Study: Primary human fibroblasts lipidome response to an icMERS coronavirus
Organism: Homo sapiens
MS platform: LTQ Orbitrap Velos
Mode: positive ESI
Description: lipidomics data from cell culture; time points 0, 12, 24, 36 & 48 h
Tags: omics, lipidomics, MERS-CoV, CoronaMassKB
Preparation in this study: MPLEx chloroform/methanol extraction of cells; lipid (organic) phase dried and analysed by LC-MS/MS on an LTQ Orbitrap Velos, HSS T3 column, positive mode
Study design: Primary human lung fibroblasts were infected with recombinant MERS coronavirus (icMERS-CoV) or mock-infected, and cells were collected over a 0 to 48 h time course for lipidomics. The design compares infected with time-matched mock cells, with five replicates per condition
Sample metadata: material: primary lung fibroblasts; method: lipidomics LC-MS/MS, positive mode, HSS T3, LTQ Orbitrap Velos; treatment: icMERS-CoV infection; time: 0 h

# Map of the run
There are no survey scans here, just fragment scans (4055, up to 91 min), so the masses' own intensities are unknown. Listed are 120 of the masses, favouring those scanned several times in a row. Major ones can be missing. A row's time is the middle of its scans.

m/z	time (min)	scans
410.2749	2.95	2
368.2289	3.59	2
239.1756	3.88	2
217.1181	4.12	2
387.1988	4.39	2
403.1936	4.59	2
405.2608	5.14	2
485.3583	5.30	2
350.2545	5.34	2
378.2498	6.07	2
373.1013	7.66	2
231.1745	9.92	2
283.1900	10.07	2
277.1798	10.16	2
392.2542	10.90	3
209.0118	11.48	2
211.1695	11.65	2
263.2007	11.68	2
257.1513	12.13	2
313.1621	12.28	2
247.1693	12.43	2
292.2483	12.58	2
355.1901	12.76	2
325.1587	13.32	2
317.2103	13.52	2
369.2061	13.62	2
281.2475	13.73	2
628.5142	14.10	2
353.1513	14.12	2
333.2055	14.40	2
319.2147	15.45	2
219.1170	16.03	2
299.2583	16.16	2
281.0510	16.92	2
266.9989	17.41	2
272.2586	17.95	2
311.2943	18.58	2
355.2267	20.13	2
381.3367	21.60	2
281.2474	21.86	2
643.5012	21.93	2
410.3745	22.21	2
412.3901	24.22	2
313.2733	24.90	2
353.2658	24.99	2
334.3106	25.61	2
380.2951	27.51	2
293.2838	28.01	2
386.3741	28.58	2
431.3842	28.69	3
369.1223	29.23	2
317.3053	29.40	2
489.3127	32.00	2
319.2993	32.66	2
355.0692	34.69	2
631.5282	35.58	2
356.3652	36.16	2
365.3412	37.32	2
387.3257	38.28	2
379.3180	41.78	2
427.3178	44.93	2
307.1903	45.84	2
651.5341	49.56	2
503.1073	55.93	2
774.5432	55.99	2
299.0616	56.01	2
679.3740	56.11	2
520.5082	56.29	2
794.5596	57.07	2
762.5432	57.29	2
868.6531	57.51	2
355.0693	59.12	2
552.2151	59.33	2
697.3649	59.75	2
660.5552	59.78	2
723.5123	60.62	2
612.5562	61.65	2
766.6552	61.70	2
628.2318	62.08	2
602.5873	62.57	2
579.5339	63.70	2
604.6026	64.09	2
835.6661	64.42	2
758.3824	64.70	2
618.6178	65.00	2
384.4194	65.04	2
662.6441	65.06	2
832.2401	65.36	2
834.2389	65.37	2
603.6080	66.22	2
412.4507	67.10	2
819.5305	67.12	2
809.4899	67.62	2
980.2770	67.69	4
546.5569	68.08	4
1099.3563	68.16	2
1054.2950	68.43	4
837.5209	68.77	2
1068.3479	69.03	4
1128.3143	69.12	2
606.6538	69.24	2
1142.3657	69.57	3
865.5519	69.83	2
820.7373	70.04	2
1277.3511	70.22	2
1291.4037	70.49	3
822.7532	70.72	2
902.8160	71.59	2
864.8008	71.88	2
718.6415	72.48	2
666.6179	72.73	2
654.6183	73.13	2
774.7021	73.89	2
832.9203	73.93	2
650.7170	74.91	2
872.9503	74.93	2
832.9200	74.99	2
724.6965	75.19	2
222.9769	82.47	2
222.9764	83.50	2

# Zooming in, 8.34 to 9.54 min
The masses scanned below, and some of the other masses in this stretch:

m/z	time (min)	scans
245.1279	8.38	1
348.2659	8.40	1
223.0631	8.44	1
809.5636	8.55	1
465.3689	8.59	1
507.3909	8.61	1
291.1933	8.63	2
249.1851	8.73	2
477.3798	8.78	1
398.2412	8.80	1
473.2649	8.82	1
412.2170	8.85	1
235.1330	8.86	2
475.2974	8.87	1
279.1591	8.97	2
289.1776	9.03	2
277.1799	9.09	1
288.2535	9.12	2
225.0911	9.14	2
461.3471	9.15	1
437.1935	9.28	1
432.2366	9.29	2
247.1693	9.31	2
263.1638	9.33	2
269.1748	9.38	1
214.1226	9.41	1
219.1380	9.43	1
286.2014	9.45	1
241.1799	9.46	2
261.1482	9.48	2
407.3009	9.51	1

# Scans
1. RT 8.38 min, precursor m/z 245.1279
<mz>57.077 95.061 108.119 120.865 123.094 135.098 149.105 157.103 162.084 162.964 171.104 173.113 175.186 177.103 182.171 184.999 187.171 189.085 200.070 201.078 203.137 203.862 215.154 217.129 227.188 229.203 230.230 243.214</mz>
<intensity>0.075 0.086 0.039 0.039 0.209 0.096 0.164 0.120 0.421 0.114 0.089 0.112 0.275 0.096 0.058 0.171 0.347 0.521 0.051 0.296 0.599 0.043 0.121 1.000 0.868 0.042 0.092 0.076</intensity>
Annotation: Best ion formula, uncertain: C14H17N2O2+. A better scan would help confirm this. Much of the strong signal is not assigned to this ion.

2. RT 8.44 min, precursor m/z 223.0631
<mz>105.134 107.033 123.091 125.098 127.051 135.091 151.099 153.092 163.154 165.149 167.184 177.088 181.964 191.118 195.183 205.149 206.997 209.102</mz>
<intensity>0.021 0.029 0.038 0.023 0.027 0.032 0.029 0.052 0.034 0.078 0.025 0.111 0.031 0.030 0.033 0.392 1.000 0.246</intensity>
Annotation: Reads as siloxane background ion. A better scan would help confirm this. (p = 0.93)

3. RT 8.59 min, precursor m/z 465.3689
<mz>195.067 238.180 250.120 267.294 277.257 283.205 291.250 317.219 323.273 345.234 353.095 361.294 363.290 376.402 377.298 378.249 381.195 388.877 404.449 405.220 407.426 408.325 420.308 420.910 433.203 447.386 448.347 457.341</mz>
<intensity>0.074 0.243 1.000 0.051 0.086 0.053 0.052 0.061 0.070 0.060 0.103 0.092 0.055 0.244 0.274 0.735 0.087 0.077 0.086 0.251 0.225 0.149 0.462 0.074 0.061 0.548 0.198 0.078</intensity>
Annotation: Best ion formula, uncertain: C27H49N2O4+.

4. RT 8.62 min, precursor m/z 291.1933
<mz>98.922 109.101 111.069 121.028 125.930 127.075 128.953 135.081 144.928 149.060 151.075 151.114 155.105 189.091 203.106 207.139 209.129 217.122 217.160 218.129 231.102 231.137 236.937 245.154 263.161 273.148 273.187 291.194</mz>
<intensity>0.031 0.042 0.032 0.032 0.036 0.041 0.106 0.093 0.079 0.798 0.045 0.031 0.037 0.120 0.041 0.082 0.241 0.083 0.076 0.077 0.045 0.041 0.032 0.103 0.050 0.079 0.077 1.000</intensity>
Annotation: Small ions: 127.075 C7H11O2+, 109.101 C8H13+. Formula: undetermined. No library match.

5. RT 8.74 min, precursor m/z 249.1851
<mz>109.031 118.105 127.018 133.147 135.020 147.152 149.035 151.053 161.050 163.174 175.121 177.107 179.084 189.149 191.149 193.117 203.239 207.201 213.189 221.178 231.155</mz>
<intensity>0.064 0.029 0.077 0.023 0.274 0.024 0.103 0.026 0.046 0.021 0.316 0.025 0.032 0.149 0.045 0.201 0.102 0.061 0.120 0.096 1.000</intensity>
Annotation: Ion formula C16H25O2+; adduct and structure open. A better scan would help confirm this. Much of the strong signal is not assigned to this ion.

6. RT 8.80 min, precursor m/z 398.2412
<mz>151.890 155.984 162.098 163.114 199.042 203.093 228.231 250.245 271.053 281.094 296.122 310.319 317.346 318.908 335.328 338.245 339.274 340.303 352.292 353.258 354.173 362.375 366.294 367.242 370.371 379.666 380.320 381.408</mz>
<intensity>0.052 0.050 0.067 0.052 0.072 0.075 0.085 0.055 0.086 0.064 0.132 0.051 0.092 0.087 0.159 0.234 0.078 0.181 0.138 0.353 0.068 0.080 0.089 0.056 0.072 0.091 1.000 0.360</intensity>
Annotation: Best ion formula, uncertain: C21H33N3NaO3+. Another ion of the same compound would help confirm this.

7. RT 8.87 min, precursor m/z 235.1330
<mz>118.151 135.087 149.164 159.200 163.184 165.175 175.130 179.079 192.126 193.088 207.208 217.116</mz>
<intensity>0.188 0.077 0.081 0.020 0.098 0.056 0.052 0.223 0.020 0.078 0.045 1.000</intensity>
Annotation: Ion formula C14H19O3+; adduct and structure open. A better scan would help confirm this. Much of the strong signal is not assigned to this ion.

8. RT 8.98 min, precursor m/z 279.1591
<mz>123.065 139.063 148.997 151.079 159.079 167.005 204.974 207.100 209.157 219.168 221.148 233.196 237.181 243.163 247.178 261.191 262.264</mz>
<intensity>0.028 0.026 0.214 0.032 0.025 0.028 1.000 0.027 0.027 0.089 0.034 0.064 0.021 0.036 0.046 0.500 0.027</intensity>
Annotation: Ion formula C16H23O4+; adduct and structure open. A better scan would help confirm this. Much of the strong signal is not assigned to this ion.

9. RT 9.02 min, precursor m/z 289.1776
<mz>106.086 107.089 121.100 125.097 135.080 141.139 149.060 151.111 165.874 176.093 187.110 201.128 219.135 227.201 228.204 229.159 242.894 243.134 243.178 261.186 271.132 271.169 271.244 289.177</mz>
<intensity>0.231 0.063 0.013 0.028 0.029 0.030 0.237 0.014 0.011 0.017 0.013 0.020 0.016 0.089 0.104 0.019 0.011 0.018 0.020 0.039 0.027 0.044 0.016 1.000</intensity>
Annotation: Small ions: 151.111 C10H15O+, 135.080 C9H11O+, 125.097 C8H13O+. Formula: undetermined. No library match.

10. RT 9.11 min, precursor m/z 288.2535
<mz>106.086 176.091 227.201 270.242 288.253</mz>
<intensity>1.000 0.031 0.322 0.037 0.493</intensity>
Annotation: Tentatively Lauryl diethanolamide, CCCCCCCCCCCC(=O)N(CCO)CCO or a related isomer (C16H33NO3, [M+H]+). (p = 0.67).
Peak assignments: 106.086: C4H12NO2+ | 227.201: C14H27O2+ (C2H7NO lost) | 288.253: precursor

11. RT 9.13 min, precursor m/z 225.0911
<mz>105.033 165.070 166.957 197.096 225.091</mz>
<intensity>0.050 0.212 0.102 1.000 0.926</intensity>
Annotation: [M+H-H2O]+ of C15H14O3; best candidate, uncertain: methyl 2-hydroxy-2,2-diphenylacetate, COC(=O)C(O)(c1ccccc1)c1ccccc1. (p = 0.51).
Peak assignments: 105.033: C7H5O+ | 165.070: C13H9+ (C2H4O2 lost) | 197.096: C14H13O+ (CO lost) | 225.091: precursor
Structure candidates for C15H14O3 [M+H-H2O]+, most likely first: 0.51 methyl 2-hydroxy-2,2-diphenylacetate, COC(=O)C(O)(c1ccccc1)c1ccccc1 | 0.49 other

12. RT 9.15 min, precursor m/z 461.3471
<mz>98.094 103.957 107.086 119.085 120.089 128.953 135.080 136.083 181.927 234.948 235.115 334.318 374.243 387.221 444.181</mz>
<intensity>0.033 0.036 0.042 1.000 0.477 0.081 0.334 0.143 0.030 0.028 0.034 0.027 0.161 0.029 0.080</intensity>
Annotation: Small ions: 135.080 C9H11O+, 119.085 C9H11+. Formula: undetermined. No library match.

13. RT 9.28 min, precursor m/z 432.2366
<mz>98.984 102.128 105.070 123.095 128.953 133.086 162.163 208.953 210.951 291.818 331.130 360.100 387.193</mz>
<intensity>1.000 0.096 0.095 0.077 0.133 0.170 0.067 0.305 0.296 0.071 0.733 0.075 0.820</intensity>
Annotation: Small ions: 133.086 C6H13O3+, 105.070 C8H9+, 102.128 C6H16N+. Often a marker: 133.086 (polyethylene glycol unit); isomers are possible. Formula: undetermined. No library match.

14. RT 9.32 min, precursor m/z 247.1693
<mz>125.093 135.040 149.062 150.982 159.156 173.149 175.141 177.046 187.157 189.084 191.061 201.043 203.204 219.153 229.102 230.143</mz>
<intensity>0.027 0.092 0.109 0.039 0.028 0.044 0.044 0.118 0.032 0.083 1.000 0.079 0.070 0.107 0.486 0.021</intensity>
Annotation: Ion formula C16H23O2+; adduct and structure open. A better scan would help confirm this. Much of the strong signal is not assigned to this ion.

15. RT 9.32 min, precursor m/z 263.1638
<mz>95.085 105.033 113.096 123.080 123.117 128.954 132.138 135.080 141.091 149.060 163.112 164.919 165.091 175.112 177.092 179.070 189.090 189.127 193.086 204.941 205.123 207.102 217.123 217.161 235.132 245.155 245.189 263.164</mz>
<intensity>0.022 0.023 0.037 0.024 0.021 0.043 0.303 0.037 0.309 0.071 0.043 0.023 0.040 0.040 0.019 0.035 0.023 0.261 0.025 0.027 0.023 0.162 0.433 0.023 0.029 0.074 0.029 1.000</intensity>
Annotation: C16H23O3+; most likely C16H22O3 as [M+H]+. No structure assigned. (p = 0.87).
Peak assignments: 95.085: C7H11+ | 105.033: C7H5O+ | 113.096: C7H13O+ | 123.080: C8H11O+ | 123.117: C9H15+ | 135.080: C9H11O+ | 141.091: C8H13O2+ | 149.060: C9H9O2+ | 163.112: C11H15O+ | 165.091: C10H13O2+ (C6H10O lost) | 175.112: C12H15O+ (C4H8O2 lost) | 179.070: C10H11O3+ (C6H12 lost) | 189.090: C12H13O2+ (C4H10O lost) | 189.127: C13H17O+ (C3H6O2 lost) | 193.086: C11H13O3+ (C5H10 lost) | 205.123: C13H17O2+ (C3H6O lost) | 207.102: C12H15O3+ (C4H8 lost) | 217.123: C14H17O2+ (C2H6O lost) | 235.132: C14H19O3+ (C2H4 lost) | 263.164: precursor

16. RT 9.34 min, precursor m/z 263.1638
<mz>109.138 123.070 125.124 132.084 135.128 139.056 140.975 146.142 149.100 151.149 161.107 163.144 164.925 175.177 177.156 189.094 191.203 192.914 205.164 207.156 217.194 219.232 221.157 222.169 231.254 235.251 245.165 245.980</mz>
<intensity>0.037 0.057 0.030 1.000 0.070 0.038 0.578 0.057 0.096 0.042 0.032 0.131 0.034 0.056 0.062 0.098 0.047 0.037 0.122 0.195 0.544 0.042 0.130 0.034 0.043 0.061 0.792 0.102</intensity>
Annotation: Ion formula C16H23O3+; adduct and structure open. A better scan would help confirm this. Much of the strong signal is not assigned to this ion.

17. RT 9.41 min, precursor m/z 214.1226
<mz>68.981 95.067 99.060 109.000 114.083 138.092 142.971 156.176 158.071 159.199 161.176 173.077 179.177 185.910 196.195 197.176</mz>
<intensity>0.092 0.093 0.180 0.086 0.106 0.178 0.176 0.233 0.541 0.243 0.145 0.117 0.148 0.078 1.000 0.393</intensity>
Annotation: Small ions: 158.071 C9H8N3+. Formula: undetermined. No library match.

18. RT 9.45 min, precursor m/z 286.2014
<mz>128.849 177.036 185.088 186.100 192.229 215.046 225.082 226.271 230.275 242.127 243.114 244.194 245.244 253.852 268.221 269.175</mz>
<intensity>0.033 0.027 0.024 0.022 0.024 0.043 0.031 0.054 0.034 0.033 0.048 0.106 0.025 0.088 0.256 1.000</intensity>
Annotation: Best ion formula, uncertain: C15H28NO4+. (p = 0.90).
Peak assignments: 269.175: C15H25O4+ (NH3 lost)

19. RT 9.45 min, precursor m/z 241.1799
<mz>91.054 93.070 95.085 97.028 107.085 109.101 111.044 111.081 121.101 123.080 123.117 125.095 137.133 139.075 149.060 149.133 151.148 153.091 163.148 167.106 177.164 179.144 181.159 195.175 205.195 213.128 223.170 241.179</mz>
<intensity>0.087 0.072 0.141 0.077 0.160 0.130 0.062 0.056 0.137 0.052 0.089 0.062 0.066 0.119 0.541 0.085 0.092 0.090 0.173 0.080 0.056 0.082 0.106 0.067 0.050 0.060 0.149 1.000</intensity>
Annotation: Ion formula C14H25O3+; adduct and structure open. (p = 0.99).
Peak assignments: 91.054: C7H7+ | 93.070: C7H9+ | 95.085: C7H11+ | 97.028: C5H5O2+ | 107.085: C8H11+ | 109.101: C8H13+ | 111.044: C6H7O2+ | 111.081: C7H11O+ | 121.101: C9H13+ | 123.080: C8H11O+ | 123.117: C9H15+ | 125.095: C8H13O+ | 137.133: C10H17+ | 139.075: C8H11O2+ | 149.133: C11H17+ (C3H8O3 lost) | 151.148: C11H19+ (C3H6O3 lost) | 153.091: C9H13O2+ (C5H12O lost) | 163.148: C12H19+ (C2H6O3 lost) | 167.106: C10H15O2+ (C4H10O lost) | 177.164: C13H21+ (CH2O2 + H2O lost) | 179.144: C12H19O+ (C2H6O2 lost) | 181.159: C12H21O+ (C2H4O2 lost) | 195.175: C13H23O+ (CH2O2 lost) | 223.170: C14H23O2+ (H2O lost) | 241.179: precursor

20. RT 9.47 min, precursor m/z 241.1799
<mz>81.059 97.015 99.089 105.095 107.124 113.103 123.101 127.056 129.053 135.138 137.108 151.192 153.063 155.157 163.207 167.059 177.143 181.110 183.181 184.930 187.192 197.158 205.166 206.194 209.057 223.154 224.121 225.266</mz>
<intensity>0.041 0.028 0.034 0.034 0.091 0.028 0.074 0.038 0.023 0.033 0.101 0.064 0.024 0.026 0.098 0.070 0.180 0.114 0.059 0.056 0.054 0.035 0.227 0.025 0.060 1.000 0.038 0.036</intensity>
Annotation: Ion formula C14H25O3+; adduct and structure open. A better scan would help confirm this. Much of the strong signal is not assigned to this ion.

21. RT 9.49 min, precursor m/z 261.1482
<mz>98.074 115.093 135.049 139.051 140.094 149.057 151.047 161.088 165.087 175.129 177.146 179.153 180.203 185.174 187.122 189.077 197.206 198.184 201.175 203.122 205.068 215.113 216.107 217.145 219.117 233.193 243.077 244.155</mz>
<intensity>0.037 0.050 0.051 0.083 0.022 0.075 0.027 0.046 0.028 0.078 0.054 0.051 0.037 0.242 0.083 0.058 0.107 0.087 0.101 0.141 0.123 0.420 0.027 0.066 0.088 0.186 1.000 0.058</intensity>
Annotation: Ion formula C16H21O3+; adduct and structure open. A better scan would help confirm this. Much of the strong signal is not assigned to this ion.

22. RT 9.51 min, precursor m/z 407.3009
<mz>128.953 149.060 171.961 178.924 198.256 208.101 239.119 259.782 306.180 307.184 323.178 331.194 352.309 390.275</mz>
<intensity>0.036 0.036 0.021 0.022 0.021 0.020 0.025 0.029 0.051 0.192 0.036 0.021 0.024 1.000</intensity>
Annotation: Best ion formula, uncertain: C22H39N4O3+. (p = 0.82).
Peak assignments: 390.275: C22H36N3O3+ (NH3 lost)

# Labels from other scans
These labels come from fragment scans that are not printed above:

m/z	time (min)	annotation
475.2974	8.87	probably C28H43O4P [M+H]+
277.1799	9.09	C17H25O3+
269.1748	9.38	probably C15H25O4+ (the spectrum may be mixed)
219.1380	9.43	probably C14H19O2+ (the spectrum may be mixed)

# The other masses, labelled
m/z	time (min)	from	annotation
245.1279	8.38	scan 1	tentatively C14H17N2O2+ (the spectrum may be mixed)
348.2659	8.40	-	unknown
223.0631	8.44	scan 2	probably a siloxane background ion
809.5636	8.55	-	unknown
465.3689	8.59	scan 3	tentatively C27H49N2O4+
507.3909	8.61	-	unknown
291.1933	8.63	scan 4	unknown
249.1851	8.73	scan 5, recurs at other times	probably C16H25O2+ (the spectrum may be mixed) (perhaps background, or a peak's tail)
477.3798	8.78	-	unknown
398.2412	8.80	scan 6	tentatively C21H33N3NaO3+
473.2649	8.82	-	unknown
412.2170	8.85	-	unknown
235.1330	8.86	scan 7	probably C14H19O3+ (the spectrum may be mixed)
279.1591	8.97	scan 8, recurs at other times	probably C16H23O4+ (the spectrum may be mixed) (perhaps background, or a peak's tail)
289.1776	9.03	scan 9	unknown
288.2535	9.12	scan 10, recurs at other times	tentatively Lauryl diethanolamide or an isomer, C16H33NO3 [M+H]+, usually a lab contaminant (perhaps background, or a peak's tail)
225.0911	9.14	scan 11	tentatively methyl 2-hydroxy-2,2-diphenylacetate, C15H14O3 [M+H-H2O]+
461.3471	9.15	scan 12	unknown
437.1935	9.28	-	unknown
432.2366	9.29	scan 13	unknown
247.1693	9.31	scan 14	probably C16H23O2+ (the spectrum may be mixed)
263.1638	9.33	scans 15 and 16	probably C16H22O3 [M+H]+
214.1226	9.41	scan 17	unknown
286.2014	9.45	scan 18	tentatively C15H28NO4+
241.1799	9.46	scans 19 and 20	C14H25O3+
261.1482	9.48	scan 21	probably C16H21O3+ (the spectrum may be mixed)
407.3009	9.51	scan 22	tentatively C22H39N4O3+